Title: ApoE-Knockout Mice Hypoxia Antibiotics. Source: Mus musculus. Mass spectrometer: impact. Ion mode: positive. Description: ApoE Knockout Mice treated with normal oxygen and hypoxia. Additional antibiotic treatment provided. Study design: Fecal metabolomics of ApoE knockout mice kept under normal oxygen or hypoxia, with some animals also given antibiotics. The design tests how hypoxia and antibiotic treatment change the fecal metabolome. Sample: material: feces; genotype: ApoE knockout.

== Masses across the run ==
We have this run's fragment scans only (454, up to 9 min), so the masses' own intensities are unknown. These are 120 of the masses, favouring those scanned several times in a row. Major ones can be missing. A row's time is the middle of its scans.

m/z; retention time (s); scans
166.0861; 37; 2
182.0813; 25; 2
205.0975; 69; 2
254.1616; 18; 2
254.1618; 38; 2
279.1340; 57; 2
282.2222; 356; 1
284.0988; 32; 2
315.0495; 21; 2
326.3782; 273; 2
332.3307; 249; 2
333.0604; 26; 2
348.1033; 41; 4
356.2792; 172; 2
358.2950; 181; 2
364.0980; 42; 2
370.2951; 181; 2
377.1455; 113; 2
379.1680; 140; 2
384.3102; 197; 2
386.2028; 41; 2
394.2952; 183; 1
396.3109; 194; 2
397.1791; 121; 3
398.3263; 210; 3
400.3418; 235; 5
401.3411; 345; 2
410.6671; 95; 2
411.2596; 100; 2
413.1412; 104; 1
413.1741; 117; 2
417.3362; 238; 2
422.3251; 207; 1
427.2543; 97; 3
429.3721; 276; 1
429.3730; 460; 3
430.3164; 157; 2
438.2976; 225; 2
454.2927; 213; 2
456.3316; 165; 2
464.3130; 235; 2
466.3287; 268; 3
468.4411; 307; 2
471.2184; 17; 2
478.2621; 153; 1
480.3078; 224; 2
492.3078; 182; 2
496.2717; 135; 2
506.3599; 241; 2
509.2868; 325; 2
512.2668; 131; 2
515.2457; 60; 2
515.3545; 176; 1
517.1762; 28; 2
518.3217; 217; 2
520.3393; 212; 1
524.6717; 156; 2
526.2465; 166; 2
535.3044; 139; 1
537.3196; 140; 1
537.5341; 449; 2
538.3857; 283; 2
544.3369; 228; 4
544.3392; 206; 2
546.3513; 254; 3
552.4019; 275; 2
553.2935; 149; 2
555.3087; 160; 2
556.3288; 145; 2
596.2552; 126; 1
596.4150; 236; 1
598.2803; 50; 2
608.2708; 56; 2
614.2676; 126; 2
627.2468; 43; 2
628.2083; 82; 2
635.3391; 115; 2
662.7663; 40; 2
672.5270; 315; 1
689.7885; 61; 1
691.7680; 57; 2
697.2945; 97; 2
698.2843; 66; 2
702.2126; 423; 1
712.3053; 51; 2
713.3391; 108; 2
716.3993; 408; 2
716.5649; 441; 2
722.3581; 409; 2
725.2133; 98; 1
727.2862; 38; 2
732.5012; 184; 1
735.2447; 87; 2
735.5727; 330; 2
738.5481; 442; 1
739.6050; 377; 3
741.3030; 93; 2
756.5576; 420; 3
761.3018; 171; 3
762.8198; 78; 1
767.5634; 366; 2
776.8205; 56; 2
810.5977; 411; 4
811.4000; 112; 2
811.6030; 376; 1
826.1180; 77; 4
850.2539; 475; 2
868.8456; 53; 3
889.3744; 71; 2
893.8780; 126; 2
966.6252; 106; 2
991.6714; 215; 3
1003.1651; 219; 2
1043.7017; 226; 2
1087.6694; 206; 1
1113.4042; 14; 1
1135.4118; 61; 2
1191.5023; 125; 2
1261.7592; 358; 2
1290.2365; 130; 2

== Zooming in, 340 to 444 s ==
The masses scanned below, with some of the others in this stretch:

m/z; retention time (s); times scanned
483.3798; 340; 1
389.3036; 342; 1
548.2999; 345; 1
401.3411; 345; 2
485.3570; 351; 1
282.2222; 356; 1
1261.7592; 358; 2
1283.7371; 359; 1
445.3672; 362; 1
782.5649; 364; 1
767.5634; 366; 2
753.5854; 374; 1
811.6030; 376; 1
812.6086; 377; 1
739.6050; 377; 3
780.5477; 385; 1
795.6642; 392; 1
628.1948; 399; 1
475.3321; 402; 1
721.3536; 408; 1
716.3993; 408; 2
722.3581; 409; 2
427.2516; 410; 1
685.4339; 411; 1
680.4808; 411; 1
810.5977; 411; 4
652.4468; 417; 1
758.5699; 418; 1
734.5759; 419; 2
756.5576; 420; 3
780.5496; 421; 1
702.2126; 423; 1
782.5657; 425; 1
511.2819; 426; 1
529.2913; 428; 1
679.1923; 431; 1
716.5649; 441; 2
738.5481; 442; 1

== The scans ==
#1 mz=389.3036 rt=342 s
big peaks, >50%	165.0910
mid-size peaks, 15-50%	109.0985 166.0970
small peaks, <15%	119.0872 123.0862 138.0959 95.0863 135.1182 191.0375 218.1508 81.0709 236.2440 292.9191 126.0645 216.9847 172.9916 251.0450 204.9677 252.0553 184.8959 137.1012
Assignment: Likely formula C25H40O3 ([M+H]+, ion C25H41O3+). Likely class: Benzopyrans. This scan alone may not settle the call.
Candidates for C25H40O3 [M+H]+, with the chance of each:
  CC(=O)C(C)CCCC(C)CCCC1(C)CCc2c(C)c(O)c(C)c(C)c2O1 (0.36)
  CCCCCCCCCCC1(C)CCc2c(C)c(OC(C)=O)c(C)c(C)c2O1 (0.04)
  none of these (0.60)
Annotated peaks:
  165.0910: C10H13O2+
  135.1182: C10H15+
  95.0863: C7H11+
  81.0709: C6H9+

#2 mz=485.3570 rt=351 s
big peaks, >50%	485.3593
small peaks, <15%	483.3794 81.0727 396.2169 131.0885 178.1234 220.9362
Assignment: The ion is C29H50NaO4+. Another ion of the same compound would help confirm this.

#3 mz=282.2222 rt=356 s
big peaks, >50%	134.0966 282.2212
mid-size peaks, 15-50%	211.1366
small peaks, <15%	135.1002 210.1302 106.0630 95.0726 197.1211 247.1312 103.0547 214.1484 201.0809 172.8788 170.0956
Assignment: Tentatively N-phenyl-4-(2,4,4-trimethylpentan-2-yl)aniline, CC(C)(C)CC(C)(C)c1ccc(Nc2ccccc2)cc1 (C20H27N, [M+H]+). Likely class: Benzene and substituted derivatives.
Candidates for C20H27N [M+H]+, with the chance of each:
  N-phenyl-4-(2,4,4-trimethylpentan-2-yl)aniline, CC(C)(C)CC(C)(C)c1ccc(Nc2ccccc2)cc1 (0.56)
  DBDPA, CC(C)(C)c1ccc(Nc2ccc(C(C)(C)C)cc2)cc1 (0.10)
  4-(2-methylheptan-2-yl)-N-phenylaniline, CCCCCC(C)(C)c1ccc(Nc2ccccc2)cc1 (0.06)
  none of these (0.28)
Annotated peaks:
  282.2212: C20H28N+ (precursor)
  134.0966: C9H12N+
  103.0547: C8H7+

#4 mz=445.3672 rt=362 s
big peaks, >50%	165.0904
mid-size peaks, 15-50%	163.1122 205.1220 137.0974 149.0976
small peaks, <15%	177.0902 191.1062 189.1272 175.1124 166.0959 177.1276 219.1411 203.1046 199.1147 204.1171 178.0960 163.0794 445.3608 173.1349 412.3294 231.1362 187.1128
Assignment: Ion formula probably C29H49O3+.
Candidates for C29H48O3 [M+H]+, with the chance of each:
  Cc1c(C)c2c(c(C)c1O)CCC(C)(CCCC(C)CCCC(C)CCCC1(C)CO1)O2 (in silico) (0.08)
  Cc1c(C)c2c(c(C)c1O)CC(=O)C(C)(CCCC(C)CCCC(C)CCCC(C)C)O2 (0.04)
  Cc1c(C)c2c(c(C)c1O)CCC(C)(CCCC(C)CCCC(C)CCCC(C)C=O)O2 (in silico) (0.03)
  none of these (0.85)
Annotated peaks:
  231.1362: C15H19O2+
  205.1220: C13H17O2+
  191.1062: C12H15O2+
  189.1272: C13H17O+
  187.1128: C13H15O+
  177.1276: C12H17O+
  177.0902: C11H13O2+
  175.1124: C12H15O+
  165.0904: C10H13O2+
  163.1122: C11H15O+
  149.0976: C10H13O+
  137.0974: C9H13O+

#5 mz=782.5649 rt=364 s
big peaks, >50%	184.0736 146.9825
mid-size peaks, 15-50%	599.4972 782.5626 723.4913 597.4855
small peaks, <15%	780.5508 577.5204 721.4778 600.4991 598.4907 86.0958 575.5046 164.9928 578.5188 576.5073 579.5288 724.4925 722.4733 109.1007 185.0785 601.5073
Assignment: Ion formula probably C42H82NNaO8P+.
Annotated peaks:
  782.5626: C42H82NNaO8P+ (precursor)
  723.4913: C39H73NaO8P+ (C3H9N lost)
  576.5073: C33H71NO4P+
  164.9928: C2H7NaO5P+
  146.9825: C2H5NaO4P+
  109.1007: C8H13+
  86.0958: C5H12N+

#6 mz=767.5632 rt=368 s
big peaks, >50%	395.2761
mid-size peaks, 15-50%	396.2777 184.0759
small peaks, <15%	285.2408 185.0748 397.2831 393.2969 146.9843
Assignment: Ion formula probably C42H80NaO10+.
Annotated peaks:
  285.2408: C17H33O3+

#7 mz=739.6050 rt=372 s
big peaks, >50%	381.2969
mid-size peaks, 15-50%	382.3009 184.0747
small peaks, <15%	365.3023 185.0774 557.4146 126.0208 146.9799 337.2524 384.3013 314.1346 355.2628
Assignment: The ion is C42H84NaO8+.

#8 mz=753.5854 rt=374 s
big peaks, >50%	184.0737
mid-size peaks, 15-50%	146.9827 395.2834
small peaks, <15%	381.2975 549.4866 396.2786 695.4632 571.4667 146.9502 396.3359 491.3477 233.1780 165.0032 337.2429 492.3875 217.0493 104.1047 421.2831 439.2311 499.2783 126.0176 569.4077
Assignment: Ion formula probably C43H82N2O6P+.
Annotated peaks:
  569.4077: C31H58N2O5P+
  184.0737: C5H15NO4P+
  146.9827: C4H4O4P+
  126.0176: C5H4NO3+

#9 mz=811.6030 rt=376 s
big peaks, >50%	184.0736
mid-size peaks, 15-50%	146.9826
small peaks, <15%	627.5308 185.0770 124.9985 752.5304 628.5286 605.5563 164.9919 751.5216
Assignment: Probably PC 38:4, C46H84NO8P, as [M+H]+. The selected precursor is its M+1 isotope peak.

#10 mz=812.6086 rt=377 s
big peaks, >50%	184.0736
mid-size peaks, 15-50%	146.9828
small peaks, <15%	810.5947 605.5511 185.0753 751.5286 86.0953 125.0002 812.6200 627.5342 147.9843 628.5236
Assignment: A weak lead: PC 38:3, C46H86NO8P, [M+H]+.
Annotated peaks:
  812.6200: C46H87NO8P+ (precursor)
  605.5511: C39H73O4+
  184.0736: C5H15NO4P+
  146.9828: C4H4O4P+
  125.0002: C2H6O4P+
  86.0953: C5H12N+

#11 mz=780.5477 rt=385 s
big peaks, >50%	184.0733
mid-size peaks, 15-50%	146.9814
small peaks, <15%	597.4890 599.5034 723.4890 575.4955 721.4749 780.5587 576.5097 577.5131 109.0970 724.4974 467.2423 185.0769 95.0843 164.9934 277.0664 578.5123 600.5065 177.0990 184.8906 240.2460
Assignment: [M+H]+ of PC 36:5, C44H78NO8P.
Annotated peaks:
  780.5587: C44H79NO8P+ (precursor)
  724.4974: C40H71NO8P+ (C4H8 lost)
  721.4749: C41H70O8P+ (C3H9N lost)
  599.5034: C39H67O4+
  184.0733: C5H15NO4P+

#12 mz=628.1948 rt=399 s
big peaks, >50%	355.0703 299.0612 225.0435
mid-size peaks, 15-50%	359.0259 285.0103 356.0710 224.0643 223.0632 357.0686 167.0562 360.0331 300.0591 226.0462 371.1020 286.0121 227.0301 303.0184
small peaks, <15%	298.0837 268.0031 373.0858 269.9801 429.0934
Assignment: Reads as siloxane background ion.

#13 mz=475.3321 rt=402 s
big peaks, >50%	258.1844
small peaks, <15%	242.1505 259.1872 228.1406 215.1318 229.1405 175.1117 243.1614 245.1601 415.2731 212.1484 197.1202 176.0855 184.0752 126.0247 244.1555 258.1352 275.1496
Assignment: Ion formula probably C31H43N2O2+. This scan alone may not settle the call.
Annotated peaks:
  415.2731: C28H35N2O+ (C3H8O lost)
  258.1844: C17H24NO+
  184.0752: C12H10NO+
  175.1117: C12H15O+

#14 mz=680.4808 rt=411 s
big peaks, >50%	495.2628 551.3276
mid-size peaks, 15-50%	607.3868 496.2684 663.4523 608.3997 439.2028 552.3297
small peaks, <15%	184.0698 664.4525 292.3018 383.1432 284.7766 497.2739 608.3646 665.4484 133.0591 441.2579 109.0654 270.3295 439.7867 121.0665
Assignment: Likely Tris(2,4-di-tert-butylphenyl)phosphate, CC(C)(C)c1ccc(OP(=O)(Oc2ccc(C(C)(C)C)cc2C(C)(C)C)Oc2ccc(C(C)(C)C)cc2C(C)(C)C)c(C(C)(C)C)c1 or a close isomer (C42H63O4P, [M+NH4]+). Likely class: Organic phosphoric acids and derivatives.
Candidates for C42H63O4P [M+NH4]+, with the chance of each:
  Tris(2,4-di-tert-butylphenyl)phosphate, CC(C)(C)c1ccc(OP(=O)(Oc2ccc(C(C)(C)C)cc2C(C)(C)C)Oc2ccc(C(C)(C)C)cc2C(C)(C)C)c(C(C)(C)C)c1 (0.40)
  none of these (0.60)
Annotated peaks:
  664.4525: C41H63NO4P+ (CH4 lost)
  663.4523: C42H64O4P+ (NH3 lost)
  607.3868: C38H56O4P+ (C4H11N lost)
  551.3276: C34H48O4P+
  495.2628: C30H40O4P+
  441.2579: C27H38O3P+
  439.2028: C26H32O4P+
  383.1432: C22H24O4P+
  292.3018: C20H38N+
  109.0654: C7H9O+

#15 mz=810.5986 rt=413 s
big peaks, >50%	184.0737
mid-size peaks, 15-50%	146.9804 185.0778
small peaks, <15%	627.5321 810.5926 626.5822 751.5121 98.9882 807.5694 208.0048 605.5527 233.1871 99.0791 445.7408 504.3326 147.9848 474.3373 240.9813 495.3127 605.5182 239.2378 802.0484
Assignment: Likely formula C46H84NO8P ([M+H]+, ion C46H85NO8P+). Likely class: Glycerophospholipids.
Annotated peaks:
  810.5926: C46H85NO8P+ (precursor)
  605.5527: C39H73O4+
  605.5182: C38H69O5+
  474.3373: C25H49NO5P+
  239.2378: C16H31O+
  184.0737: C5H15NO4P+
  99.0791: C6H11O+

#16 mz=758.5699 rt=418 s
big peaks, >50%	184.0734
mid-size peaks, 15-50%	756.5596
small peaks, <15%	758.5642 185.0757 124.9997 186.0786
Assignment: phosphatidylcholine; PC 34:2; C42H80NO8P; [M+H]+.
Annotated peaks:
  758.5642: C42H81NO8P+ (precursor)
  184.0734: C5H15NO4P+

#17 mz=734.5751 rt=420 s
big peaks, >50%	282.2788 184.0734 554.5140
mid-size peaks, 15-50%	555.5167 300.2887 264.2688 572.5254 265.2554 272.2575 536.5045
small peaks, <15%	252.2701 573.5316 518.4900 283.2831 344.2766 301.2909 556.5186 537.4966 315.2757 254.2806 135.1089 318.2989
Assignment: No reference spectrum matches. Candidate ion formulas, none certain: C47H76NO5+ 0.09. Neutral losses: C6H10O5 to 572.5254, C6H12O6 to 554.5140.

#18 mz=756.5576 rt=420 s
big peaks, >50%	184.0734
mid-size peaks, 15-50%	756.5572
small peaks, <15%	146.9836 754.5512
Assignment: Likely formula C42H78NO8P ([M+H]+, ion C42H79NO8P+). Likely class: Glycerophospholipids.
Annotated peaks:
  756.5572: C42H79NO8P+ (precursor)
  184.0734: C5H15NO4P+
  146.9836: C4H4O4P+

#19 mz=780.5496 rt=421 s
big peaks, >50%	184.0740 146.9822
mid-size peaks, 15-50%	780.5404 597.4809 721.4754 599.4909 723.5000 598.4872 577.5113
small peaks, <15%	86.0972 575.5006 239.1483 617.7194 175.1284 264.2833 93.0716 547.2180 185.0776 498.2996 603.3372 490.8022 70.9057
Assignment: Elutes with scan 16, and the two masses fit one molecule, C42H80NO8P, as [M+H]+ there and [M+Na]+ here. The ion is then C42H80NNaO8P+.
Annotated peaks:
  723.5000: C39H73NaO8P+ (C3H7N lost)
  721.4754: C39H71NaO8P+ (C3H9N lost)
  146.9822: C2H5NaO4P+
  86.0972: C5H12N+

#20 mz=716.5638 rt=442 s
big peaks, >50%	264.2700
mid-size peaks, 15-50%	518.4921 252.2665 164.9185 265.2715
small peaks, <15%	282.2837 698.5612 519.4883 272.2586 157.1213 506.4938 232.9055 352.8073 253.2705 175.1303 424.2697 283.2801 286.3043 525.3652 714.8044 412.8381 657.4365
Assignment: Likely formula C40H77NO9 ([M+H]+, ion C40H78NO9+). Likely class: Sphingolipids.
Annotated peaks:
  698.5612: C40H76NO8+ (H2O lost)
  519.4883: C38H63+
  518.4921: C34H64NO2+
  506.4938: C33H64NO2+
  272.2586: C16H34NO2+
  264.2700: C18H34N+
  252.2665: C17H34N+
  157.1213: C9H17O2+

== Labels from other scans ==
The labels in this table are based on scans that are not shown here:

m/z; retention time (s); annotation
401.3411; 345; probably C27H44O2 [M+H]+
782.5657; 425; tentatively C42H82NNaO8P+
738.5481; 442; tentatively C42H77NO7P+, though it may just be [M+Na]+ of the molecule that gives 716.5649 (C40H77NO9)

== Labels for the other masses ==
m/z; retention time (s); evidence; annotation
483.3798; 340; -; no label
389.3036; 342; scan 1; probably C25H40O3 [M+H]+
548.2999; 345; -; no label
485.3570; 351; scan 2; probably C29H50NaO4+
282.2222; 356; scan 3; tentatively N-phenyl-4-(2,4,4-trimethylpentan-2-yl)aniline, C20H27N [M+H]+, usually a lab contaminant
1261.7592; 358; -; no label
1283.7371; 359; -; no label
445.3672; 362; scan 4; tentatively C29H49O3+
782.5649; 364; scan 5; tentatively C42H82NNaO8P+
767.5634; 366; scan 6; tentatively C42H80NaO10+
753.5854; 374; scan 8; tentatively C43H82N2O6P+
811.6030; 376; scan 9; perhaps an isotope peak of C46H85NO8P+
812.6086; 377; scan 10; tentatively PC 38:3, C46H86NO8P [M+H]+
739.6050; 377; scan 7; C42H84NaO8+
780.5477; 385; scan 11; PC 36:5, C44H78NO8P [M+H]+
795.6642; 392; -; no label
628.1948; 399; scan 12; probably a siloxane background ion
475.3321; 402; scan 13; tentatively C31H43N2O2+
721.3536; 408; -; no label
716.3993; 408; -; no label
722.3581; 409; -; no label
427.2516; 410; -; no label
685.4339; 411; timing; probably [M+Na]+ of the molecule that gives 680.4808 (likely Tris(2,4-di-tert-butylphenyl)phosphate or an isomer), usually a lab contaminant
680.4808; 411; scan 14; likely Tris(2,4-di-tert-butylphenyl)phosphate or an isomer, C42H63O4P [M+NH4]+, usually a lab contaminant
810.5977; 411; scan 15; probably C46H84NO8P [M+H]+
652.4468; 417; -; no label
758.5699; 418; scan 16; PC 34:2, C42H80NO8P [M+H]+
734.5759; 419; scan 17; no label
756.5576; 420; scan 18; probably C42H78NO8P [M+H]+
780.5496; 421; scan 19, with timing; probably [M+Na]+ of the molecule that gives 758.5699 (PC 34:2)
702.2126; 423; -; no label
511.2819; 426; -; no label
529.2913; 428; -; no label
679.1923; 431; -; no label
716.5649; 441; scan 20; probably C40H77NO9 [M+H]+

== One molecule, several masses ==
- At 411 s, 2 masses probably come from one molecule, likely Tris(2,4-di-tert-butylphenyl)phosphate or an isomer (C42H63O4P), usually a lab contaminant: 680.4808 [M+NH4]+ and 685.4339 [M+Na]+.
- At 418 s, 2 masses probably come from one molecule, PC 34:2 (C42H80NO8P): 758.5699 [M+H]+ and 780.5496 [M+Na]+.